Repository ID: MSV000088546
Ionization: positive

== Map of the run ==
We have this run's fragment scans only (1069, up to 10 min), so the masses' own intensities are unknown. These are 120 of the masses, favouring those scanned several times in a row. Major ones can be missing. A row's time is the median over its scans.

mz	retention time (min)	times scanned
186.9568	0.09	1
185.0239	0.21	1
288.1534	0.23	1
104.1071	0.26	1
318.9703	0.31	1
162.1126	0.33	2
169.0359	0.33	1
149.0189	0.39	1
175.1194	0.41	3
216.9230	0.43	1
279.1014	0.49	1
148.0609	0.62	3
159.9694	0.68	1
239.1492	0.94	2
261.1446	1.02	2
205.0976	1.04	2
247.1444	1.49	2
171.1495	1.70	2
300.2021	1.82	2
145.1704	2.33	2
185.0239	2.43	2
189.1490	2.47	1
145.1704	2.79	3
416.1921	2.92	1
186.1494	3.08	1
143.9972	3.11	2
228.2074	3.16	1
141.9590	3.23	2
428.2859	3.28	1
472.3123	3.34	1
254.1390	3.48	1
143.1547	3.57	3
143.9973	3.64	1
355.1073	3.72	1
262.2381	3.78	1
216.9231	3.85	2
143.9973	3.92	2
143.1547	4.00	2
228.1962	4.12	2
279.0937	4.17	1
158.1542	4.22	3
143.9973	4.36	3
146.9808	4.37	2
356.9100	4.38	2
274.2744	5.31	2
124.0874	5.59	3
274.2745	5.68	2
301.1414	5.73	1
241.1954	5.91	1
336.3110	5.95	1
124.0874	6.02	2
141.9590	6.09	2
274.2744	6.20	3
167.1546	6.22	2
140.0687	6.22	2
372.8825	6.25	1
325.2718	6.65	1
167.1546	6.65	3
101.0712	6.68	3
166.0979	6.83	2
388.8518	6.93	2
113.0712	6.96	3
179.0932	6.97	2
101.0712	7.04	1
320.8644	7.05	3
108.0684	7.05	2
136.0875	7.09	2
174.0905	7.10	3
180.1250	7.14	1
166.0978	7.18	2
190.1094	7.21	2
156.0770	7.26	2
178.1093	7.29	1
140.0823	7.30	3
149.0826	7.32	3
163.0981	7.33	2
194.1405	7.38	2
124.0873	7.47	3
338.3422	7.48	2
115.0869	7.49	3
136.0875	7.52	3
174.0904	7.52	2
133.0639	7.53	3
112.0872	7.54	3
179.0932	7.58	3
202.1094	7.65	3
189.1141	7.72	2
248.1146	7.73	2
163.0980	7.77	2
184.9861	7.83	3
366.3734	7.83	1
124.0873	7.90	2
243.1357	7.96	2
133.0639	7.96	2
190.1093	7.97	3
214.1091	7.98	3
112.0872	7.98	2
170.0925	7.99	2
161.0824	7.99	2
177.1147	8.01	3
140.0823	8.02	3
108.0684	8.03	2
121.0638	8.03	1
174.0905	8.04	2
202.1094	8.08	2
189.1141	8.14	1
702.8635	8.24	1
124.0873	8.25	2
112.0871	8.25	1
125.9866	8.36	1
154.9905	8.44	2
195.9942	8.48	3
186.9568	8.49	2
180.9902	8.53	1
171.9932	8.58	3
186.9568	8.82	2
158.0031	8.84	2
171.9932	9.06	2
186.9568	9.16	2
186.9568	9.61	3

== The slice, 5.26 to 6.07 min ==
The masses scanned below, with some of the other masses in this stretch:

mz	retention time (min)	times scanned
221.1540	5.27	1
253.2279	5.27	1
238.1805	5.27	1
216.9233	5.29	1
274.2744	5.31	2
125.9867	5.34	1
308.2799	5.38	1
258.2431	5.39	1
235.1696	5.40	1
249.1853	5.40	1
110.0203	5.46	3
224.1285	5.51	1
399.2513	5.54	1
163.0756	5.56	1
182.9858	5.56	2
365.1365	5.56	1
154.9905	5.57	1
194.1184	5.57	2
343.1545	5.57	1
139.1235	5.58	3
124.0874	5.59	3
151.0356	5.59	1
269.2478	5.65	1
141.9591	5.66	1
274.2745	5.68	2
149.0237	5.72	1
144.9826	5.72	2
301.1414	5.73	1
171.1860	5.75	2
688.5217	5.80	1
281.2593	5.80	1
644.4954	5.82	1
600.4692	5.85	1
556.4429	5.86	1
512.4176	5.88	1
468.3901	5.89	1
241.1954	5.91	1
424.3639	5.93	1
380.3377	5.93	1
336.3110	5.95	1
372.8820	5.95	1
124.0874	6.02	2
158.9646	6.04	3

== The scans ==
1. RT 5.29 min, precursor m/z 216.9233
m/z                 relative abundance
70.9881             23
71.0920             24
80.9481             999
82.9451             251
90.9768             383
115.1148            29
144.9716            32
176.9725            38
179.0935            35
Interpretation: Probably not a sample metabolite as such: salt cluster ion, C2O2ClF3Na3+. Confidence 0.97.

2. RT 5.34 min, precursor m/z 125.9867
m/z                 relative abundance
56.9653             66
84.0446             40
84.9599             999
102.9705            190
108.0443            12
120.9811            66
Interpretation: Probably not a sample metabolite as such: calcium adduct ion, CaC3H4NO2+. Confidence 0.65.

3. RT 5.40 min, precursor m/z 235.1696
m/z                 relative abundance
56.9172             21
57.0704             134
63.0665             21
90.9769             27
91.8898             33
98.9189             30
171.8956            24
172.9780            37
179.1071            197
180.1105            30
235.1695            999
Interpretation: [M+H]+ of C15H22O2, probably 3,5-Ditert-butyl-4-hydroxybenzaldehyde, CC(C)(C)c1cc(C=O)cc(C(C)(C)C)c1O. Confidence 0.84.
Peak assignments:
  57.0704 C4H9+
  179.1071 C11H15O2+
  235.1695 C15H23O2+ precursor
Ranked candidates for C15H22O2 [M+H]+:
  3,5-Ditert-butyl-4-hydroxybenzaldehyde, CC(C)(C)c1cc(C=O)cc(C(C)(C)C)c1O (0.84)
  3,5-Di-tert-butylsalicylaldehyde, CC(C)(C)c1cc(C=O)c(O)c(C(C)(C)C)c1 (0.08)
  none of these (0.08)

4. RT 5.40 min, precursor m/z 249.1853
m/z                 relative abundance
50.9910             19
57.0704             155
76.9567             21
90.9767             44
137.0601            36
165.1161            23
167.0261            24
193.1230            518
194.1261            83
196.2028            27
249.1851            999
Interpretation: [M+H]+ of C16H24O2, probably 3',5'-Bis(tert-butyl)-4'-hydroxyacetophenone, CC(=O)c1cc(C(C)(C)C)c(O)c(C(C)(C)C)c1. Confidence 0.74.
Peak assignments:
  57.0704 C4H9+
  137.0601 C8H9O2+
  193.1230 C12H17O2+
  249.1851 C16H25O2+ precursor
Ranked candidates for C16H24O2 [M+H]+:
  3',5'-Bis(tert-butyl)-4'-hydroxyacetophenone, CC(=O)c1cc(C(C)(C)C)c(O)c(C(C)(C)C)c1 (0.74)
  1-(3,5-ditert-butyl-2-hydroxyphenyl)ethanone, CC(=O)c1cc(C(C)(C)C)cc(C(C)(C)C)c1O (0.03)
  7-tert-butyl-2,2,8-trimethyl-3,4-dihydrochromen-6-ol, Cc1c2c(cc(O)c1C(C)(C)C)CCC(C)(C)O2 (0.03)
  none of these (0.20)

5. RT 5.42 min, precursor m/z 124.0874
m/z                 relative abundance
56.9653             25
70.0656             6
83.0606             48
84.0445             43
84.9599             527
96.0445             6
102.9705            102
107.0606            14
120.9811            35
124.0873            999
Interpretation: Ion formula probably C6H10N3+. This spectrum alone may not be enough to confirm it.

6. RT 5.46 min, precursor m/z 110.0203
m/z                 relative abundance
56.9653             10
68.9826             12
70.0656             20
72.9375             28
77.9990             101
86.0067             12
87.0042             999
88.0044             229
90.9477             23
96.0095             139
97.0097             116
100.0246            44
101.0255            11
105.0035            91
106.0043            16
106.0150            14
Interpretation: Likely inorganic or metal-containing ion. Confidence 0.91.

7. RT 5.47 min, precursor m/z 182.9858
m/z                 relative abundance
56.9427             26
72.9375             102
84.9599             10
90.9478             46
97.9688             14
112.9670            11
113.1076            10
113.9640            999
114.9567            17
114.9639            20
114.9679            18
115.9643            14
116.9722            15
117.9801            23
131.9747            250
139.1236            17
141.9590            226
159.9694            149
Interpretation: Likely inorganic or metal-containing ion. Confidence 0.80.

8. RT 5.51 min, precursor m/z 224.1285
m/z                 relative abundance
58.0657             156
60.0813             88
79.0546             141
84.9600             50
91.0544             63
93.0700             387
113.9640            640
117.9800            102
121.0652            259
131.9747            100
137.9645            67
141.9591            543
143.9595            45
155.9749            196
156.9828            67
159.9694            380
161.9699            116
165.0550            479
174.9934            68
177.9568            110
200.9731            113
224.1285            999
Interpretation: Ion formula C12H18NO3+; adduct and structure open.

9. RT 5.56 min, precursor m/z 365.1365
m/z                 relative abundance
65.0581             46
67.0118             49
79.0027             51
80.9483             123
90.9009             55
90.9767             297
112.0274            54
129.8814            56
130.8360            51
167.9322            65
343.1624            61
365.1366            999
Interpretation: Ion formula C20H22NaO5+; adduct and structure open. This ion alone may not settle the call.

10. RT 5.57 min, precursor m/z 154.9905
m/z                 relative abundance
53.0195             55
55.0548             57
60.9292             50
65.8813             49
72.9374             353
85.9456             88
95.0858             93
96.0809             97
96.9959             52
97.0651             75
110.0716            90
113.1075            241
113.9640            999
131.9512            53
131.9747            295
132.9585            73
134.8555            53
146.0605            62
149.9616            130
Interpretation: Likely inorganic or metal-containing ion. Confidence 0.80.

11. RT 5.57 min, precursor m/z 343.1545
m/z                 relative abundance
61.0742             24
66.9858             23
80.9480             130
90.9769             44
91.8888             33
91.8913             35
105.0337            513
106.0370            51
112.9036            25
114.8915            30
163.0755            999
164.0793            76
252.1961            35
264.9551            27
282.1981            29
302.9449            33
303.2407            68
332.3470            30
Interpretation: Tentatively Di(propylene glycol) dibenzoate, CC(COCC(C)OC(=O)c1ccccc1)OC(=O)c1ccccc1 or a related isomer (C20H22O5, [M+H]+). A better scan would help confirm this. Confidence 0.54.
Peak assignments:
  105.0337 C7H5O+
  163.0755 C10H11O2+
Ranked candidates for C20H22O5 [M+H]+:
  Di(propylene glycol) dibenzoate, CC(COCC(C)OC(=O)c1ccccc1)OC(=O)c1ccccc1 (0.39)
  2-(2-benzoyloxypropoxy)propyl benzoate, CC(COC(=O)c1ccccc1)OCC(C)OC(=O)c1ccccc1 (0.20)
  3-(3-benzoyloxypropoxy)propyl benzoate, O=C(OCCCOCCCOC(=O)c1ccccc1)c1ccccc1 (0.09)
  none of these (0.32)

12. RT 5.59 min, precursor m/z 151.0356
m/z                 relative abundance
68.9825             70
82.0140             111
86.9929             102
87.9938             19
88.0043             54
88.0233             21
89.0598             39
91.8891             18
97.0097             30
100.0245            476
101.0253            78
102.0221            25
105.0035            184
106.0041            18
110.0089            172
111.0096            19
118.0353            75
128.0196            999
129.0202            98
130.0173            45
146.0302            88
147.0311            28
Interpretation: Probably not a sample metabolite as such: magnesium adduct ion, MgC5H7N2O2+. Confidence 0.79.

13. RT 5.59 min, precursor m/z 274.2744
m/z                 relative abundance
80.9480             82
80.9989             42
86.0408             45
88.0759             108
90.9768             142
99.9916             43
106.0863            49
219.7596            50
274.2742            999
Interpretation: Ion formula C16H36NO2+; adduct and structure open.

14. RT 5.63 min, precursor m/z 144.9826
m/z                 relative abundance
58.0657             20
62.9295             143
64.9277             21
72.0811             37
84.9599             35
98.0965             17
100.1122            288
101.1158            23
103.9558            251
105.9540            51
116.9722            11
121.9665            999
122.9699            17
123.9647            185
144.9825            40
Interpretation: Likely inorganic or metal-containing ion. Confidence 0.80.

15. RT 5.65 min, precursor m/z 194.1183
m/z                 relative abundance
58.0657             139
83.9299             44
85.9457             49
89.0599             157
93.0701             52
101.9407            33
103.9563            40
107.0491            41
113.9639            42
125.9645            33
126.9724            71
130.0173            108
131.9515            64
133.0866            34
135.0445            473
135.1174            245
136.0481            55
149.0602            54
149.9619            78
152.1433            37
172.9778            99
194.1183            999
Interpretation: Ion formula probably C11H16NO2+. Confidence 0.66.
Peak assignments:
  58.0657 C3H8N+
  93.0701 C7H9+
  107.0491 C7H7O+
  135.0445 C8H7O2+
  135.1174 C10H15+
  149.0602 C9H9O2+
  194.1183 C11H16NO2+ precursor
Ranked candidates for C11H16NO2 [M]+:
  (3-carboxyphenyl)methyl-trimethylazanium, C[N+](C)(C)Cc1cccc(C(=O)O)c1 (0.46)
  (4-carboxyphenyl)methyl-trimethylazanium, C[N+](C)(C)Cc1ccc(C(=O)O)cc1 (0.05)
  none of these (0.49)

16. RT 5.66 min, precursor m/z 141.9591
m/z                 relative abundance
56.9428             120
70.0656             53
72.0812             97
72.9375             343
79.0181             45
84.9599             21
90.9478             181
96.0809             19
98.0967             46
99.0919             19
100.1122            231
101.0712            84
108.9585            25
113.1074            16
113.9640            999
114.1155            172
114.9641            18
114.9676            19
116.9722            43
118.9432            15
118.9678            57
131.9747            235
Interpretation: Likely inorganic or metal-containing ion. Confidence 0.80.

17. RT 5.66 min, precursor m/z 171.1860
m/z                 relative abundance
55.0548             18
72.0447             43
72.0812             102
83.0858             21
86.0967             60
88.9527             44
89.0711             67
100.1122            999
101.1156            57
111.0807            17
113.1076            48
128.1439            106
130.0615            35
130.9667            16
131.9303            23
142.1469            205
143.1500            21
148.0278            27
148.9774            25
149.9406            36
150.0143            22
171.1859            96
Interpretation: C10H23N2+; most likely C10H22N2 as [M+H]+. No structure assigned. Confidence 0.89.
Peak assignments:
  72.0812 C4H10N+
  86.0967 C5H12N+
  100.1122 C6H14N+
  113.1076 C6H13N2+
  128.1439 C8H18N+
  171.1859 C10H23N2+ precursor
Ranked candidates for C10H22N2 [M+H]+:
  N,N,N',N'-tetraethylethene-1,2-diamine, CCN(C=CN(CC)CC)CC (0.17)
  none of these (0.83)

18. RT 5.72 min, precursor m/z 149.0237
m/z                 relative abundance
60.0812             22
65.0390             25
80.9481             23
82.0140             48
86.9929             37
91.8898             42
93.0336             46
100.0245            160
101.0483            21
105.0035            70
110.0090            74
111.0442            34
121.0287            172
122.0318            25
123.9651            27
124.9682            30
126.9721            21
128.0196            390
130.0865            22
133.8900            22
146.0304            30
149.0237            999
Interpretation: Ion formula C8H5O3+; adduct and structure open. A better scan would help confirm this.

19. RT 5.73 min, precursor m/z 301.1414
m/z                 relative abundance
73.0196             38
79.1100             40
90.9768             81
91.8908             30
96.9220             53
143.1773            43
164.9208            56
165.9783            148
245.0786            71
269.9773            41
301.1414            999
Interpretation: Ion formula probably C16H22NaO4+. A better scan would help confirm this.

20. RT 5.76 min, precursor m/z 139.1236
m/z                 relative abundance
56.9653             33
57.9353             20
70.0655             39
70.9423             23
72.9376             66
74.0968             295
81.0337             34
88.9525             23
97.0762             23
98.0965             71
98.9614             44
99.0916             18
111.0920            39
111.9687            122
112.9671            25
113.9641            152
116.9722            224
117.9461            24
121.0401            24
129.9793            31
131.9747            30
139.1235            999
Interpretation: Ion formula probably C8H15N2+. This spectrum alone may not be enough to confirm it.

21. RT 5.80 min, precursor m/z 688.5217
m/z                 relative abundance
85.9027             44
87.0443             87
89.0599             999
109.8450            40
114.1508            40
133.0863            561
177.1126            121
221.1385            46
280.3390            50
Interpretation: C34H74NO12+; most likely C34H70O12 as [M+NH4]+. No structure assigned. Confidence 0.87. Likely class: Organooxygen compounds.
Peak assignments:
  87.0443 C4H7O2+
  89.0599 C4H9O2+
  133.0863 C6H13O3+
  177.1126 C8H17O4+
  221.1385 C10H21O5+
Ranked candidates for C34H70O12 [M+NH4]+:
  CCCCCCCCCCCCOCCOCCOCCOCCOCCOCCOCCOCCOCCOCCOCCO (0.36)
  CCCCCCCCCCC(C)OCCOCCOCCOCCOCCOCCOCCOCCOCCOCCOCCO (in silico) (0.04)
  none of these (0.60)

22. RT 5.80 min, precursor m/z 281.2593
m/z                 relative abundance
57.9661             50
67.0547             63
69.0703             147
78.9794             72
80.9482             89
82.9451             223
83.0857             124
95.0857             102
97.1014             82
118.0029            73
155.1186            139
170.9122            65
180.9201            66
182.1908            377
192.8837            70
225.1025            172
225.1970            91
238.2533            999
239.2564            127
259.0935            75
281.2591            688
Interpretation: C17H33N2O+; most likely C17H32N2O as [M+H]+. No structure assigned. Confidence 0.77.
Peak assignments:
  67.0547 C5H7+
  69.0703 C5H9+
  83.0857 C6H11+
  95.0857 C7H11+
  97.1014 C7H13+
  155.1186 C8H15N2O+
  182.1908 C12H24N+
  225.1970 C13H25N2O+
  238.2533 C16H32N+
  281.2591 C17H33N2O+ precursor

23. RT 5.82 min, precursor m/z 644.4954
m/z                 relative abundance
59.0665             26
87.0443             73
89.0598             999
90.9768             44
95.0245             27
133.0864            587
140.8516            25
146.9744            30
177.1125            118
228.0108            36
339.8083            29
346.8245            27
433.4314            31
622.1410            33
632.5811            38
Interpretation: C32H70NO11+; most likely C32H66O11 as [M+NH4]+. No structure assigned. Confidence 0.87. Likely class: Organooxygen compounds.
Peak assignments:
  87.0443 C4H7O2+
  89.0598 C4H9O2+
  133.0864 C6H13O3+
  177.1125 C8H17O4+
Ranked candidates for C32H66O11 [M+NH4]+:
  CCCCCCCCCCCCOCCOCCOCCOCCOCCOCCOCCOCCOCCOCCO (0.37)
  CC(C)CC(C)CC(CC(C)C)OCCOCCOCCOCCOCCOCCOCCOCCOCCOCCO (0.06)
  CCCCCCCCCCC(C)OCCOCCOCCOCCOCCOCCOCCOCCOCCOCCO (in silico) (0.04)
  none of these (0.53)

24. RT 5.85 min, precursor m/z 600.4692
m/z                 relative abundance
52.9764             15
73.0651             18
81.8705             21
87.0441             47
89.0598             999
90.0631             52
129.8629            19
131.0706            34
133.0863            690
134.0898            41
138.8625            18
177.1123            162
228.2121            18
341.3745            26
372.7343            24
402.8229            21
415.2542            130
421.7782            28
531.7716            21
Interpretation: [M+NH4]+ of C30H62O10; probably Polidocanol, CCCCCCCCCCCCOCCOCCOCCOCCOCCOCCOCCOCCOCCO or a near isomer. Confidence 0.85. Likely class: Organooxygen compounds.
Peak assignments:
  87.0441 C4H7O2+
  89.0598 C4H9O2+
  133.0863 C6H13O3+
  177.1123 C8H17O4+
  415.2542 C18H39O10+

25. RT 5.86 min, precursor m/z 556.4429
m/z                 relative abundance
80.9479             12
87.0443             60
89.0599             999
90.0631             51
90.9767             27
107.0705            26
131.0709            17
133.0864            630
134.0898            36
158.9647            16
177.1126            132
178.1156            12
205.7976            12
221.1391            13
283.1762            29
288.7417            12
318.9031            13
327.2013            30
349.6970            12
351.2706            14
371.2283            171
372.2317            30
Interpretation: [M+NH4]+ of C28H58O9; probably Octaethylene glycol monododecyl ether, CCCCCCCCCCCCOCCOCCOCCOCCOCCOCCOCCOCCO or a near isomer. Confidence 0.73. Likely class: Organooxygen compounds.
Peak assignments:
  87.0443 C4H7O2+
  89.0599 C4H9O2+
  133.0864 C6H13O3+
  177.1126 C8H17O4+
  371.2283 C16H35O9+

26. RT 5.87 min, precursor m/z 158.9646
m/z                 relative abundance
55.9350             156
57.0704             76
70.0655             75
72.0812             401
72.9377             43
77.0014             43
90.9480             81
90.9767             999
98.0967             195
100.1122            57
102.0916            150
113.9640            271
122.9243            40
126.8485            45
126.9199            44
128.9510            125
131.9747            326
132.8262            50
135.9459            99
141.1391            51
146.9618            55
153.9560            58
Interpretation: Likely salt cluster ion. Confidence 0.80.

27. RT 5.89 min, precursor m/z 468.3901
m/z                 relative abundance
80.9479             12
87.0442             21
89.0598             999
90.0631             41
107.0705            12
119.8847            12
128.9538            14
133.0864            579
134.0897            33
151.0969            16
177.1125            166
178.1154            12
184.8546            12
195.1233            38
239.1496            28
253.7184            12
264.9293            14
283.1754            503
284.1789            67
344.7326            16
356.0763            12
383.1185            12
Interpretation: C24H54NO7+; most likely C24H50O7 as [M+NH4]+. No structure assigned. Confidence 0.84. Likely class: Organooxygen compounds.
Peak assignments:
  283.1754 C12H27O7+
Ranked candidates for C24H50O7 [M+NH4]+:
  Hexaethylene glycol monododecyl ether, CCCCCCCCCCCCOCCOCCOCCOCCOCCOCCO (0.38)
  CCCCCCCCCCC(C)OCCOCCOCCOCCOCCOCCO (in silico) (0.05)
  none of these (0.57)

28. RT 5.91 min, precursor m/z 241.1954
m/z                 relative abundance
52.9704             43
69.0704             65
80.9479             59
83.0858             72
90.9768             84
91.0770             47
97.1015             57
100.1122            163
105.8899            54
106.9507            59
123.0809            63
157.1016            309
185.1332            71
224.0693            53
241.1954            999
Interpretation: Precursor loses C4H8 to 185.1332. Fragments with one fitting formula: 157.1016 C12H13+, 97.1015 C7H13+, 83.0858 C6H11+, 69.0704 C5H9+.

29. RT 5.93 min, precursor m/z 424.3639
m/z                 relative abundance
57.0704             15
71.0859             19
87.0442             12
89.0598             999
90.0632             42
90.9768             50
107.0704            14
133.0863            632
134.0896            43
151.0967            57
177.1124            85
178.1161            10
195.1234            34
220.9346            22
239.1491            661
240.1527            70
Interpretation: [M+NH4]+ of C22H46O6; probably Laureth-5, CCCCCCCCCCCCOCCOCCOCCOCCOCCO or a near isomer. Confidence 0.78. Likely class: Organooxygen compounds.
Peak assignments:
  151.0967 C6H15O4+
  239.1491 C10H23O6+
Ranked candidates for C22H46O6 [M+NH4]+:
  Laureth-5, CCCCCCCCCCCCOCCOCCOCCOCCOCCO (0.49)
  CCCCCCCCCCC(C)OCCOCCOCCOCCOCCO (0.17)
  CCCCCCCCCC(CC)OCCOCCOCCOCCOCCO (0.09)
  CCCCCCCC(CCCC)OCCOCCOCCOCCOCCO (0.04)
  none of these (0.21)

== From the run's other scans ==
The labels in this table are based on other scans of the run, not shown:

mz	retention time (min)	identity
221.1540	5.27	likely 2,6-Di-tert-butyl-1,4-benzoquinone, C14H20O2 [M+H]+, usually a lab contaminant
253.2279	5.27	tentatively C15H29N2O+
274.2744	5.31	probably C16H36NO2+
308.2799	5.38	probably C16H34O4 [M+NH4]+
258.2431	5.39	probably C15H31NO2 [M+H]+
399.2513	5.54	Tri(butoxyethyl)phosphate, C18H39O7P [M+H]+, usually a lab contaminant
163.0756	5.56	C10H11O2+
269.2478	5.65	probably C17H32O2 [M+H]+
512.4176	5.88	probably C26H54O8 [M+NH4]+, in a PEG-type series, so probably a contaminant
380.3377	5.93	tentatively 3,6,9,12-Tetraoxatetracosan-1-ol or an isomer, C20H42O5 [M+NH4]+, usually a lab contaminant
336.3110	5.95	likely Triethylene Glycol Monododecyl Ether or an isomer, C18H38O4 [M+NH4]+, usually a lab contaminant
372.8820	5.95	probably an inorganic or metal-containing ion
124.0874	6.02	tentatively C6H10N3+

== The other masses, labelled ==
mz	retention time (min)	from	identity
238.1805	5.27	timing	probably [M+NH4]+ of the molecule that gives 221.1540 (likely 2,6-Di-tert-butyl-1,4-benzoquinone), usually a lab contaminant
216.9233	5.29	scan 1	probably a salt cluster ion
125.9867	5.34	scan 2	probably a calcium adduct ion
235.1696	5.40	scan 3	likely 3,5-Ditert-butyl-4-hydroxybenzaldehyde, C15H22O2 [M+H]+, usually a lab contaminant
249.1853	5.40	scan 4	likely 3',5'-Bis(tert-butyl)-4'-hydroxyacetophenone, C16H24O2 [M+H]+, usually a lab contaminant
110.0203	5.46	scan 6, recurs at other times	probably an inorganic or metal-containing ion (perhaps background, or a peak's tail)
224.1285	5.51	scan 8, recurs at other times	probably C12H18NO3+ (perhaps background, or a peak's tail)
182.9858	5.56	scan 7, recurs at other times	probably an inorganic or metal-containing ion (perhaps background, or a peak's tail)
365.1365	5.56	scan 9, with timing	probably [M+Na]+ of the molecule that gives 343.1545 (tentatively Di(propylene glycol) dibenzoate or an isomer), usually a lab contaminant
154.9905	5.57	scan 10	probably an inorganic or metal-containing ion
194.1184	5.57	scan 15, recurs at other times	tentatively C11H16NO2+ (perhaps background, or a peak's tail)
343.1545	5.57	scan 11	tentatively Di(propylene glycol) dibenzoate or an isomer, C20H22O5 [M+H]+, usually a lab contaminant
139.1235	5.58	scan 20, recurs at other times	tentatively C8H15N2+ (perhaps background, or a peak's tail)
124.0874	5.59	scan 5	tentatively C6H10N3+
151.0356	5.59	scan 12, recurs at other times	probably a magnesium adduct ion (perhaps background, or a peak's tail)
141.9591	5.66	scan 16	probably an inorganic or metal-containing ion
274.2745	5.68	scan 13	probably C16H36NO2+
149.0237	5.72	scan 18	probably C8H5O3+
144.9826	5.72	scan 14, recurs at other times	probably an inorganic or metal-containing ion (perhaps background, or a peak's tail)
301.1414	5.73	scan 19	tentatively C16H22NaO4+
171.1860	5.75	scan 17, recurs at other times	probably C10H22N2 [M+H]+ (perhaps background, or a peak's tail)
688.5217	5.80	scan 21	probably C34H70O12 [M+NH4]+, in a PEG-type series, so probably a contaminant
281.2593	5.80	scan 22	probably C17H32N2O [M+H]+
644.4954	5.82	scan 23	probably C32H66O11 [M+NH4]+, in a PEG-type series, so probably a contaminant
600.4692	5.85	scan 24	likely Polidocanol or an isomer, C30H62O10 [M+NH4]+, usually a lab contaminant
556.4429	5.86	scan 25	likely Octaethylene glycol monododecyl ether or an isomer, C28H58O9 [M+NH4]+, usually a lab contaminant
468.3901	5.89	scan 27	probably C24H50O7 [M+NH4]+, in a PEG-type series, so probably a contaminant
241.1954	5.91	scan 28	not assigned
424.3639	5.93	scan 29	likely Laureth-5 or an isomer, C22H46O6 [M+NH4]+, usually a lab contaminant
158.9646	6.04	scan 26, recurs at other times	probably a salt cluster ion (perhaps background, or a peak's tail)

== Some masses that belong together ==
- At 5.27 min, 2 masses probably come from one molecule, likely 2,6-Di-tert-butyl-1,4-benzoquinone (C14H20O2), usually a lab contaminant: 221.1540 [M+H]+ and 238.1805 [M+NH4]+.
- At 5.57 min, 2 masses probably come from one molecule, tentatively Di(propylene glycol) dibenzoate or an isomer (C20H22O5), usually a lab contaminant: 343.1545 [M+H]+ and 365.1365 [M+Na]+.